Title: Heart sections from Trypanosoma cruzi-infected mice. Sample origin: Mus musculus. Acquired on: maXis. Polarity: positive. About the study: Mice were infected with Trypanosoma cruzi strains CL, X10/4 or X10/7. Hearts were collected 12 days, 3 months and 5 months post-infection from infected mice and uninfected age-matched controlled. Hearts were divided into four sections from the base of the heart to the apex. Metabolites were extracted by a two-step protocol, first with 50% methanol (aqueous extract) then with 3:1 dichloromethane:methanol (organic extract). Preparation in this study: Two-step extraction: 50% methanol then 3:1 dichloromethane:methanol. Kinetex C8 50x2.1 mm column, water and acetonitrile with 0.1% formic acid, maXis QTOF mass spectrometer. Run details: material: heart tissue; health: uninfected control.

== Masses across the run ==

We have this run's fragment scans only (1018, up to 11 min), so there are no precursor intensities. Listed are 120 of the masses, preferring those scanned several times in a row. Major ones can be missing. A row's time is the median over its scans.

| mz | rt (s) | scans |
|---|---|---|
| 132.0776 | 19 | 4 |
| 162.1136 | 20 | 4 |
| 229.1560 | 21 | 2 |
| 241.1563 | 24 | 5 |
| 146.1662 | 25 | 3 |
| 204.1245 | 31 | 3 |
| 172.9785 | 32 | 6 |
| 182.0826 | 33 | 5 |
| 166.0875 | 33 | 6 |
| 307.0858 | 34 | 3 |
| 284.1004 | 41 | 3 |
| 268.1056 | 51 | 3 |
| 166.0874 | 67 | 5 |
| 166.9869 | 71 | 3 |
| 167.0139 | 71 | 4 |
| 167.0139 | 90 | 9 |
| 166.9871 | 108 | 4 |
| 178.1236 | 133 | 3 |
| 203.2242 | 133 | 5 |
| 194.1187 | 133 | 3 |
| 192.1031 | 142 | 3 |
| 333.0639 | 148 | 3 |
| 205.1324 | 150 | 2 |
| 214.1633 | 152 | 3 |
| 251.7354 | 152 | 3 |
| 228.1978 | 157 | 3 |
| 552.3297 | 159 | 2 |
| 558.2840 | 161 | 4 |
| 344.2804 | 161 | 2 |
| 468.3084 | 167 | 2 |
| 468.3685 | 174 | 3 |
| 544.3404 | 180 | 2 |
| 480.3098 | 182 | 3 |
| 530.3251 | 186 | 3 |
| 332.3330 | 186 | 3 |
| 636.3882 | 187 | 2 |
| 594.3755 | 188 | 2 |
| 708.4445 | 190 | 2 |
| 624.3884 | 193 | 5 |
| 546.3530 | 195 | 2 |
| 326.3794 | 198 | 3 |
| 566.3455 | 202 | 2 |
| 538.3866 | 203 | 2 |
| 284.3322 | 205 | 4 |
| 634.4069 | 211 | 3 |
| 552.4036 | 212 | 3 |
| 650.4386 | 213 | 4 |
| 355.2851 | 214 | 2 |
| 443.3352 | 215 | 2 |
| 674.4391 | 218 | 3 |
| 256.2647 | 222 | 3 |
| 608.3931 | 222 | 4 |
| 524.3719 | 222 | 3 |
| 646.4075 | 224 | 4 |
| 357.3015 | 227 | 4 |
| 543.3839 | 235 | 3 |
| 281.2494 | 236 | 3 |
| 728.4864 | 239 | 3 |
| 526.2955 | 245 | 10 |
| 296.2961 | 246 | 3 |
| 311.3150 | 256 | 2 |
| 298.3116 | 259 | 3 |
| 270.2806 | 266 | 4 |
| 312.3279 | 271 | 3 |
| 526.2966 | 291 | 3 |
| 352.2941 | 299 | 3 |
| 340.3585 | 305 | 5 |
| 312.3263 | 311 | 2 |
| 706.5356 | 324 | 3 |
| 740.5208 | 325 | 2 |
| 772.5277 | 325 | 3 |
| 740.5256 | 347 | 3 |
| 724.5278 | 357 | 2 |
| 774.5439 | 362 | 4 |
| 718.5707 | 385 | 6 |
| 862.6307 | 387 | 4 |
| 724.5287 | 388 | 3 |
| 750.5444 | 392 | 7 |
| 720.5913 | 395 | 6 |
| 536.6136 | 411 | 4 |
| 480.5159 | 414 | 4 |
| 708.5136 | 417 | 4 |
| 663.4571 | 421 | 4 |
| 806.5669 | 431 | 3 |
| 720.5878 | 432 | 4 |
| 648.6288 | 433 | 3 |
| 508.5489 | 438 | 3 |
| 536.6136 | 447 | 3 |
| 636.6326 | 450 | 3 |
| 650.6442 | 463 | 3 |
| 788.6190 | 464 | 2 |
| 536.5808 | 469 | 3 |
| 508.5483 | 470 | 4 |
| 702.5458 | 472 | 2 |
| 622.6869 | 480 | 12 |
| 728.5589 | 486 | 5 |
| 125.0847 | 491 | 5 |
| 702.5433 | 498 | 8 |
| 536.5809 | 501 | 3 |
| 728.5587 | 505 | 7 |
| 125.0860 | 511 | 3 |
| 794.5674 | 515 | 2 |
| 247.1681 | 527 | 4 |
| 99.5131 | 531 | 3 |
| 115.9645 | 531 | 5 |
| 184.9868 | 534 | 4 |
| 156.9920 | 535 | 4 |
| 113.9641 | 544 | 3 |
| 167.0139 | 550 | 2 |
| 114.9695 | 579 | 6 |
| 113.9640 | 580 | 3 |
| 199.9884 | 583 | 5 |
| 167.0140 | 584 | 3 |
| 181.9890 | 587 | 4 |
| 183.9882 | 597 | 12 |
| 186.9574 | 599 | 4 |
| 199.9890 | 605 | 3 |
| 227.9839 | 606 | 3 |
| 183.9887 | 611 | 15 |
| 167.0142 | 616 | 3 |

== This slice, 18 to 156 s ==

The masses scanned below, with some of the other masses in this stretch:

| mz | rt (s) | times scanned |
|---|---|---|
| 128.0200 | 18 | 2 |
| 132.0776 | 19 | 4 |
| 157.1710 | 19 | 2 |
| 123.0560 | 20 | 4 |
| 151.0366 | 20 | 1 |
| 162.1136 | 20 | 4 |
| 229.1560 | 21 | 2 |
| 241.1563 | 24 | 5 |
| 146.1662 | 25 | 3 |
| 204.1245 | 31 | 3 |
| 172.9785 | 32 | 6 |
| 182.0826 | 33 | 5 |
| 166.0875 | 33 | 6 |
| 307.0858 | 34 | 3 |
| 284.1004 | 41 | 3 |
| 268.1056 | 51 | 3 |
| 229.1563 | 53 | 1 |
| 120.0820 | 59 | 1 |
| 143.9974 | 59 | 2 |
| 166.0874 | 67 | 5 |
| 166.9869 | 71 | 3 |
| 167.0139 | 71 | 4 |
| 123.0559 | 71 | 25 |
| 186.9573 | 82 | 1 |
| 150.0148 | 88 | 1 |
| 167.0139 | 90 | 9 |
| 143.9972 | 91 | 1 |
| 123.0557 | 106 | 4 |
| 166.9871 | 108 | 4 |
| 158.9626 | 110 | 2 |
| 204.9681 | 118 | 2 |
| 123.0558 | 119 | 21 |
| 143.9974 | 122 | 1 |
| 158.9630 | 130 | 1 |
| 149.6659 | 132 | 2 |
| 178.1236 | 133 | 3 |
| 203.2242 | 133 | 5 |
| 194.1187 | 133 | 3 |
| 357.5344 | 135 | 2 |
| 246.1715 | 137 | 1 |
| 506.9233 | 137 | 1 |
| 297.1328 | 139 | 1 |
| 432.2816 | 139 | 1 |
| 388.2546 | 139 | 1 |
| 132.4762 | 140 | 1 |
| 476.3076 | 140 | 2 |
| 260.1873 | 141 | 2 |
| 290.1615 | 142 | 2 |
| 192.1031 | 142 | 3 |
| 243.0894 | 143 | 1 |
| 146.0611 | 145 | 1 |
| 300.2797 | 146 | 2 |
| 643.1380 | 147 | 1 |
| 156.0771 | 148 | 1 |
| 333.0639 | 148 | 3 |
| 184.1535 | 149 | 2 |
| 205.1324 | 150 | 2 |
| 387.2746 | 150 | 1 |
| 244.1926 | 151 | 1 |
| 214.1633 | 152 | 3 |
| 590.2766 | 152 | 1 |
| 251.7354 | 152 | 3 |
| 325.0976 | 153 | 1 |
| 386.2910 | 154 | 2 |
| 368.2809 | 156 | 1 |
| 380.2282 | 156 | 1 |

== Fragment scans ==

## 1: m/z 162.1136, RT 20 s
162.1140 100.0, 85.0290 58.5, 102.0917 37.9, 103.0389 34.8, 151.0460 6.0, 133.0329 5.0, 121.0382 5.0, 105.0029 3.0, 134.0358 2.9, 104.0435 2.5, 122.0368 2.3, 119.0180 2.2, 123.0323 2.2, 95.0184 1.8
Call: Composition C7H16NO3+; not identified further. Estimated probability 1.00.
Fragment ions: 85.0290 = C4H5O2+ | 102.0917 = C5H12NO+ (loss of C2H4O2) | 103.0389 = C4H7O3+ (loss of C3H9N) | 162.1140 = C7H16NO3+ (precursor)

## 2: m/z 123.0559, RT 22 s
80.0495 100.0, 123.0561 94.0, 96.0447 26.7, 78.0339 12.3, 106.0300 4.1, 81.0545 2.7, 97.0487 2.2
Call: Composition C6H7N2O+; not identified further. Estimated probability 1.00. Likely class: Pyridines and derivatives.
Fragment ions: 78.0339 = C5H4N+ (loss of CH3NO) | 80.0495 = C5H6N+ (loss of HNCO) | 96.0447 = C5H6NO+ (loss of HCN) | 106.0300 = C6H4NO+ (loss of NH3) | 123.0561 = C6H7N2O+ (precursor)

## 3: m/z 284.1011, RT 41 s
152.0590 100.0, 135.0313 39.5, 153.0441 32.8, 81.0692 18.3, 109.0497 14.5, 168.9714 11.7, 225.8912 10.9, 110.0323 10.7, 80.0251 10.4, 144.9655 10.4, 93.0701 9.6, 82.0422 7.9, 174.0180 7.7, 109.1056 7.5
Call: Ion formula probably C10H14N5O5+. Estimated probability 0.67. Likely class: Purine nucleosides.
Possible structures for C10H13N5O5 [M+H]+ (probability): Guanosine, Nc1nc2c(ncn2C2OC(CO)C(O)C2O)c(=O)[nH]1 (26%) | Crotonoside, Nc1nc(O)nc2c1ncn2C1OC(CO)C(O)C1O (6%) | not listed (68%)
Fragment ions: 80.0251 = C3H2N3+ | 81.0692 = C6H9+ | 93.0701 = C7H9+ | 109.0497 = C3H9O4+ | 135.0313 = C5H3N4O+

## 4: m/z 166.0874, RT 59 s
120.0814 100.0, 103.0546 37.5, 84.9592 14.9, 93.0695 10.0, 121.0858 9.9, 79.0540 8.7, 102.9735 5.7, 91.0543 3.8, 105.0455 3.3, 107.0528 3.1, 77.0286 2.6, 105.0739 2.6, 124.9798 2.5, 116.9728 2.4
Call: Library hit: Phenylalanine; C9H11NO2; [M+H]+; NC(Cc1ccccc1)C(=O)O.
Fragment ions: 79.0540 = C6H7+ (piece *c1ccccc1) | 91.0543 = C7H7+ benzyl/tropylium | 93.0695 = C7H9+ (piece *Cc1ccccc1) | 103.0546 = C8H7+ (loss of CH5NO2) | 120.0814 = C8H10N+ phenylalanine immonium

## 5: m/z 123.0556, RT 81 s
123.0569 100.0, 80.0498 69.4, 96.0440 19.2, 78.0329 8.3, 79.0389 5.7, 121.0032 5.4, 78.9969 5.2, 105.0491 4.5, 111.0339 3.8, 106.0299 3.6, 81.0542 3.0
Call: Best structure, with high confidence: Nicotinamide, NC(=O)c1cccnc1 (C6H6N2O, [M+H]+). Estimated probability 0.90. Likely class: Pyridines and derivatives.
Possible structures for C6H6N2O [M+H]+ (probability): Nicotinamide, NC(=O)c1cccnc1 (90%) | not listed (10%)
Fragment ions: 78.0329 = C5H4N+ (loss of CH3NO) | 80.0498 = C5H6N+ (loss of HNCO) | 96.0440 = C5H6NO+ (loss of HCN) | 106.0299 = C6H4NO+ (loss of NH3) | 123.0569 = C6H7N2O+ (precursor)

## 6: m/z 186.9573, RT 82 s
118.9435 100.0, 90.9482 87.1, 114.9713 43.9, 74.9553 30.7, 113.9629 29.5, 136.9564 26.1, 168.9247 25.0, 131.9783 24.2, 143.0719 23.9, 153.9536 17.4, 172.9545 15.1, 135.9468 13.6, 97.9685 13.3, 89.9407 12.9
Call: Reads as inorganic or metal-containing ion. This scan alone may not settle the call. Estimated probability 0.77.

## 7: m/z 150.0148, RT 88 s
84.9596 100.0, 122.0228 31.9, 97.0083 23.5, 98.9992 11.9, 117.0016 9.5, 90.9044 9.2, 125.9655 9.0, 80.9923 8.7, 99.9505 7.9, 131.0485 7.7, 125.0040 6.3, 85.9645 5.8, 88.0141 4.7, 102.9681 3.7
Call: Reads as inorganic or metal-containing ion. Estimated probability 0.80.

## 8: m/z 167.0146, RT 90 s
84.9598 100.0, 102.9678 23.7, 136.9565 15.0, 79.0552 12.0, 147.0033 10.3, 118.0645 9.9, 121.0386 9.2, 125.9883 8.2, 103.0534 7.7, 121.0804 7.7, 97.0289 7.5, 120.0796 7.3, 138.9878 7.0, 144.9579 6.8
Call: Reads as inorganic or metal-containing ion. This scan alone may not settle the call. Estimated probability 0.70.

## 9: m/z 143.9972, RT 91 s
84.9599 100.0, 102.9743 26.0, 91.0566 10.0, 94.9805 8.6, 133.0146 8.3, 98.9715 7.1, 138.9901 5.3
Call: Reads as inorganic or metal-containing ion. Estimated probability 0.80.

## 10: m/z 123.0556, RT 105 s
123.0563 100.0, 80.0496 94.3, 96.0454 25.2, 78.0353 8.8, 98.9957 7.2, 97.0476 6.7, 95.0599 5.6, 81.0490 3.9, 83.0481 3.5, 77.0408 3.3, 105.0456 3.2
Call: [M+H]+ of C6H6N2O, probably Nicotinamide, NC(=O)c1cccnc1. Estimated probability 0.89. Likely class: Pyridines and derivatives.
Possible structures for C6H6N2O [M+H]+ (probability): Nicotinamide, NC(=O)c1cccnc1 (89%) | not listed (11%)
Fragment ions: 78.0353 = C5H4N+ (loss of CH3NO) | 80.0496 = C5H6N+ (loss of HNCO) | 95.0599 = C5H7N2+ (loss of CO) | 96.0454 = C5H6NO+ (loss of HCN) | 123.0563 = C6H7N2O+ (precursor)

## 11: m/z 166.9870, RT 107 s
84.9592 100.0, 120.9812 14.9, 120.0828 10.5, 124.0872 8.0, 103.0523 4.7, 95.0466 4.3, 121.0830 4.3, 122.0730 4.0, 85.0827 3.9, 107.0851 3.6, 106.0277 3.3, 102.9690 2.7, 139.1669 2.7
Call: Reads as inorganic or metal-containing ion. Estimated probability 0.80.

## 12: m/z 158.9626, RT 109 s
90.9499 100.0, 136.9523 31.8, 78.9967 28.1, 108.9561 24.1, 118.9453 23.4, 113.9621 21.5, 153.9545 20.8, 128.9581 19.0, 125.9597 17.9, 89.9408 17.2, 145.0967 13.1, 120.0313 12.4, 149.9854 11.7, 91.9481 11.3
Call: Reads as salt cluster ion. This scan alone may not settle the call. Estimated probability 0.78.

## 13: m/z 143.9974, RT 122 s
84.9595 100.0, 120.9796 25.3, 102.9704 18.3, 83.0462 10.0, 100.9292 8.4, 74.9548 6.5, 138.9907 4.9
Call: Reads as calcium adduct ion (CaC4H5N2Na+). Estimated probability 0.80.

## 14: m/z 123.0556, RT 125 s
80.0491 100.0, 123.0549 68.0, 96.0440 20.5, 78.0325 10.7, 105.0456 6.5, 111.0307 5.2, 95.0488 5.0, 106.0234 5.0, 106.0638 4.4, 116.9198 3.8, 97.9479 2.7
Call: [M+H]+ of C6H6N2O, probably Nicotinamide, NC(=O)c1cccnc1. Estimated probability 0.89.
Possible structures for C6H6N2O [M+H]+ (probability): Nicotinamide, NC(=O)c1cccnc1 (89%) | not listed (11%)
Fragment ions: 80.0491 = C5H6N+ (loss of HNCO) | 96.0440 = C5H6NO+ (loss of HCN) | 105.0456 = C6H5N2+ (loss of H2O) | 123.0549 = C6H7N2O+ (precursor)

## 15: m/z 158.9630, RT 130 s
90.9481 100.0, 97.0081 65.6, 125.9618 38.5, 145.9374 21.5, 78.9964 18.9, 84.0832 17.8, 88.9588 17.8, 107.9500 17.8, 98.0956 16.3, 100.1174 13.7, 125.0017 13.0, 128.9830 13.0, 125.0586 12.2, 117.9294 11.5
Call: Reads as salt cluster ion. This scan alone may not settle the call. Estimated probability 0.76.

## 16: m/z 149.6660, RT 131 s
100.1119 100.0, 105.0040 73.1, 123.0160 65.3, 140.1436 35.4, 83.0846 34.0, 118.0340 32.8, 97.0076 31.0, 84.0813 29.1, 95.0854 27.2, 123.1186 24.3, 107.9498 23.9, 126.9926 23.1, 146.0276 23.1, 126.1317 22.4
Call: Not annotated.

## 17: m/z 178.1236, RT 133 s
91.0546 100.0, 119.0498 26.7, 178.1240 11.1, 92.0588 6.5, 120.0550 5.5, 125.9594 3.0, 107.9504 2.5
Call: Composition C11H16NO+; not identified further. This scan alone may not settle the call. Estimated probability 0.95.
Possible structures for C11H16NO [M]+ (probability): (2-formylphenyl)methyl-trimethylazanium, C[N+](C)(C)Cc1ccccc1C=O (16%) | trimethyl(phenacyl)azanium, C[N+](C)(C)CC(=O)c1ccccc1 (14%) | trimethyl-(4-methylbenzoyl)azanium, Cc1ccc(C(=O)[N+](C)(C)C)cc1 (9%) | not listed (61%)
Fragment ions: 91.0546 = C7H7+ (loss of C4H9NO) | 119.0498 = C8H7O+ (loss of C3H9N) | 178.1240 = C11H16NO+ (precursor)

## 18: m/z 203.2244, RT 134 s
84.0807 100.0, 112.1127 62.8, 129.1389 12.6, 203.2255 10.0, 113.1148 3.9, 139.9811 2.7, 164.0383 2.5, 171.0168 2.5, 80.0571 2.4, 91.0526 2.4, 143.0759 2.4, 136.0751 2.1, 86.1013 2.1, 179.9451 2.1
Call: [M+H]+ of C10H26N4; probably Spermine, NCCCNCCCCNCCCN or a near isomer. Estimated probability 0.86. Likely class: Organonitrogen compounds.
Possible structures for C10H26N4 [M+H]+ (probability): Spermine, NCCCNCCCCNCCCN (50%) | not listed (50%)
Fragment ions: 84.0807 = C5H10N+ | 129.1389 = C7H17N2+ (loss of C3H10N2) | 203.2255 = C10H27N4+ (precursor)

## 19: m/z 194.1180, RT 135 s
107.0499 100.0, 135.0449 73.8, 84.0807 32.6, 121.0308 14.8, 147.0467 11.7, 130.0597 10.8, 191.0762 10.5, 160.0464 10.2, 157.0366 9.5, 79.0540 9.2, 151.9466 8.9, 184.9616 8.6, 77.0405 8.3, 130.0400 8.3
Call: C11H16NO2+; most likely C11H15NO2 as [M+H]+. No structure assigned. Estimated probability 0.80.
Fragment ions: 79.0540 = C6H7+ | 84.0807 = C5H10N+ | 107.0499 = C7H7O+ (loss of C4H9NO) | 135.0449 = C8H7O2+ (loss of C3H9N)

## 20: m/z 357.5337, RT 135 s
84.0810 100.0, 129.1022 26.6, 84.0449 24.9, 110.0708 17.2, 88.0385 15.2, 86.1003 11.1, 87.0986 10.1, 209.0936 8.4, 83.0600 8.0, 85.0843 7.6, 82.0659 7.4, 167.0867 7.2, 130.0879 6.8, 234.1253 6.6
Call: Fragments with one fitting formula: 130.0879 C6H12NO2+, 88.0385 C3H6NO2+, 84.0810 C5H10N+, 84.0449 C4H6NO+, 82.0659 C5H8N+.

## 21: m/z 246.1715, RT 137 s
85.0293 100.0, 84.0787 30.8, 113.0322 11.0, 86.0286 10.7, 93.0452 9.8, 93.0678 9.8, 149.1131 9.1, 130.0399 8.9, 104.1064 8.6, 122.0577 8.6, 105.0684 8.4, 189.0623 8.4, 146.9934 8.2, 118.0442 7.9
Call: Ion formula probably C12H24NO4+. Estimated probability 0.54.
Fragment ions: 85.0293 = C4H5O2+ | 104.1064 = C5H14NO+

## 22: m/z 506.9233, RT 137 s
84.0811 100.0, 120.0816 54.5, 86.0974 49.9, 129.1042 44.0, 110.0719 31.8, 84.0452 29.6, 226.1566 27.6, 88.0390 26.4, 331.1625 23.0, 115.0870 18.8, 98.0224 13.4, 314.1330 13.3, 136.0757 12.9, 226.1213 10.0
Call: Fragments with one fitting formula: 120.0816 C8H10N+, 115.0870 C5H11N2O+, 88.0390 C3H6NO2+, 86.0974 C5H12N+, 84.0811 C5H10N+, 84.0452 C4H6NO+.

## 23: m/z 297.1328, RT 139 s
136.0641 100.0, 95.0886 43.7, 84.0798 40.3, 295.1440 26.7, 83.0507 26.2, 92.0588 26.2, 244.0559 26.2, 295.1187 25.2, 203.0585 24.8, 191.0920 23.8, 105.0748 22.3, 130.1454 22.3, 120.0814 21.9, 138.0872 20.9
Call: Fragments with one fitting formula: 120.0814 C8H10N+, 84.0798 C5H10N+, 83.0507 C5H7O+.

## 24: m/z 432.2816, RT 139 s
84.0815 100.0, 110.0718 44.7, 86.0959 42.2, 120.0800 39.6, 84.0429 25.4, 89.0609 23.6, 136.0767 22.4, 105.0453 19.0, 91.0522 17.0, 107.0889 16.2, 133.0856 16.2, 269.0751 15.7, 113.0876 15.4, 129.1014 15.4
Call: Fragments with one fitting formula: 89.0609 C4H9O2+, 86.0959 C5H12N+, 84.0815 C5H10N+.

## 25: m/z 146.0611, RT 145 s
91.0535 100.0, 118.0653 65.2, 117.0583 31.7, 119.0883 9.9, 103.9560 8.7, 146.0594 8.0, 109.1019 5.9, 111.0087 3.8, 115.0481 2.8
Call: Composition C9H8NO+; not identified further. Estimated probability 1.00.
Fragment ions: 91.0535 = C7H7+ (loss of C2HNO) | 118.0653 = C8H8N+ (loss of CO) | 146.0594 = C9H8NO+ (precursor)

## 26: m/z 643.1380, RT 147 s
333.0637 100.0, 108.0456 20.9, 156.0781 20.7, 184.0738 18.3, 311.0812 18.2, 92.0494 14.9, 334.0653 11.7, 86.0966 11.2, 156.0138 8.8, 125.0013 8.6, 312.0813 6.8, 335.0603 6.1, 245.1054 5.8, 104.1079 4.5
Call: Composition C24H28N8NaO8S2+; not identified further. Estimated probability 1.00. Likely class: Benzene and substituted derivatives.
Fragment ions: 86.0966 = C5H12N+ | 92.0494 = C6H6N+ | 104.1079 = C5H14NO+ | 108.0456 = C6H6NO+

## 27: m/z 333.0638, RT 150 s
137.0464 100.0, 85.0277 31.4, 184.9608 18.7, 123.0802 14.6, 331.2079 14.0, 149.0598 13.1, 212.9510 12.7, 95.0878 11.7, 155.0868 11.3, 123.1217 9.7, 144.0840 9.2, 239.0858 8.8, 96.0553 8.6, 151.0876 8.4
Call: [M+Na]+ of C12H14N4O4S, probably Sulfadimethoxine, COc1cc(NS(=O)(=O)c2ccc(N)cc2)nc(OC)n1. This ion alone may not settle the call. Estimated probability 0.71.
Fragment ions: 85.0277 = C4H5O2+ | 96.0553 = C4H6N3+ | 123.0802 = C8H11O+ | 137.0464 = C5H5N4O+ | 149.0598 = C9H9O2+ | 151.0876 = C8H11N2O+

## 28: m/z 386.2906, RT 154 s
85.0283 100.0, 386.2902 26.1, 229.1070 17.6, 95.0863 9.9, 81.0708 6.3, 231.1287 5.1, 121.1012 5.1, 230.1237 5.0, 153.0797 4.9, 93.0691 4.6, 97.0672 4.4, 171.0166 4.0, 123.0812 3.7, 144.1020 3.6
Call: Level 3: CAR 14:1;O | C21H39NO5 | [M+H]+.
Fragment ions: 81.0708 = C6H9+ | 85.0283 = C4H5O2+ | 93.0691 = C7H9+ | 95.0863 = C7H11+ | 121.1012 = C9H13+ | 229.1070 = C11H17O5+ | 386.2902 = C21H40NO5+ (precursor)

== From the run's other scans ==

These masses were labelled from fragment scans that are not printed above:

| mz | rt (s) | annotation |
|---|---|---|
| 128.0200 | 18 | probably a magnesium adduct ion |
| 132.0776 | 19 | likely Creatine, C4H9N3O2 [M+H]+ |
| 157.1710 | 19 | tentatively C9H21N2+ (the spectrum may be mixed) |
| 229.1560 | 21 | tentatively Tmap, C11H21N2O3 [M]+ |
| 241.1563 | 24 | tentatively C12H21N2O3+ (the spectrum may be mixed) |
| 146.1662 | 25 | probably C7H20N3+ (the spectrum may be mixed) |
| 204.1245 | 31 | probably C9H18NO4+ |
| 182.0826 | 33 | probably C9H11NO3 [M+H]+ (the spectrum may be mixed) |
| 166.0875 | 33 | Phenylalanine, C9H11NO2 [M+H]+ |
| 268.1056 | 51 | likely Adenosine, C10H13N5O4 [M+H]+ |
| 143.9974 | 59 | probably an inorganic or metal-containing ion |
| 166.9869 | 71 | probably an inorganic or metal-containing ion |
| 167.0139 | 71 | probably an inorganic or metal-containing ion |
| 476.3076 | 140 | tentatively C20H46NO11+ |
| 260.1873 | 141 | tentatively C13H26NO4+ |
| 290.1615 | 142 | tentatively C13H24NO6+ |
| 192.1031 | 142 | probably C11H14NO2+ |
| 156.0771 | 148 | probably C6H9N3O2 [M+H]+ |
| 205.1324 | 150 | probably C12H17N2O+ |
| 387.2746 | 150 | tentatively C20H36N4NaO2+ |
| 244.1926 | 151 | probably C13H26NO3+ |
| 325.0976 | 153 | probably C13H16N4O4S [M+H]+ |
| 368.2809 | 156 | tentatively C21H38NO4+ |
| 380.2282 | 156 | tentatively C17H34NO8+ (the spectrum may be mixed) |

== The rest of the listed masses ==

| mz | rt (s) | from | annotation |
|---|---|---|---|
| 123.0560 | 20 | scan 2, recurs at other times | C6H7N2O+ (perhaps background, or a peak's tail) |
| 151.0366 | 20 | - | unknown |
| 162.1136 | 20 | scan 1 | C7H16NO3+ |
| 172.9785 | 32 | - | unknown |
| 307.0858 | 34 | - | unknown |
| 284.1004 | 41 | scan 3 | tentatively C10H14N5O5+ |
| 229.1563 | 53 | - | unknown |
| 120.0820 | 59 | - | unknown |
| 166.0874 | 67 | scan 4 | putatively Phenylalanine, C9H11NO2 [M+H]+ |
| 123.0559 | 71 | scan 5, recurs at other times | Nicotinamide, C6H6N2O [M+H]+ (perhaps background, or a peak's tail) |
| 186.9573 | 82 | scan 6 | probably an inorganic or metal-containing ion |
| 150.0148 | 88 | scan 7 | probably an inorganic or metal-containing ion |
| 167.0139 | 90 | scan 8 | probably an inorganic or metal-containing ion |
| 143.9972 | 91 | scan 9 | probably an inorganic or metal-containing ion |
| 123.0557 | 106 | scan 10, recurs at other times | likely Nicotinamide, C6H6N2O [M+H]+ (perhaps background, or a peak's tail) |
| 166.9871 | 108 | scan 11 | probably an inorganic or metal-containing ion |
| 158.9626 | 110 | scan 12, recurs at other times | probably a salt cluster ion (perhaps background, or a peak's tail) |
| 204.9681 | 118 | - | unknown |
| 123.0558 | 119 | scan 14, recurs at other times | likely Nicotinamide, C6H6N2O [M+H]+ (perhaps background, or a peak's tail) |
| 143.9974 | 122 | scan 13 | probably a calcium adduct ion |
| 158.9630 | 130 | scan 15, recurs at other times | probably a salt cluster ion (perhaps background, or a peak's tail) |
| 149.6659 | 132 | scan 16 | unknown |
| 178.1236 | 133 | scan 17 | probably C11H16NO+ |
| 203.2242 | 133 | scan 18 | likely Spermine or an isomer, C10H26N4 [M+H]+ |
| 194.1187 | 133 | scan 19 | probably C11H15NO2 [M+H]+ |
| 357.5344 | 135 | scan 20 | unknown |
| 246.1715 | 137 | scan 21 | tentatively C12H24NO4+ |
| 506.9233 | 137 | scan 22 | unknown |
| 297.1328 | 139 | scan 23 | unknown |
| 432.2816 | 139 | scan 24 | unknown |
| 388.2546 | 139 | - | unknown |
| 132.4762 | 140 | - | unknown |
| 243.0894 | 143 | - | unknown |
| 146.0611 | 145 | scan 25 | C9H8NO+ |
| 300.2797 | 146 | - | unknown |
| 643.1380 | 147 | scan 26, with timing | probably [2M+Na]+ of the molecule that gives 333.0639 (likely Sulfadimethoxine), often an added standard |
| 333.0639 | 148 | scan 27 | likely Sulfadimethoxine, C12H14N4O4S [M+Na]+, often an added standard |
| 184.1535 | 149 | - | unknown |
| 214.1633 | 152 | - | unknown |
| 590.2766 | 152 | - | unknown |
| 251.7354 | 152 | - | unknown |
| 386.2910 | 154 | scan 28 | CAR 14:1;O, C21H39NO5 [M+H]+ |

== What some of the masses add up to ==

- At 148 s, 2 masses probably come from one molecule, likely Sulfadimethoxine (C12H14N4O4S), often an added standard: 333.0639 [M+Na]+ and 643.1380 [2M+Na]+.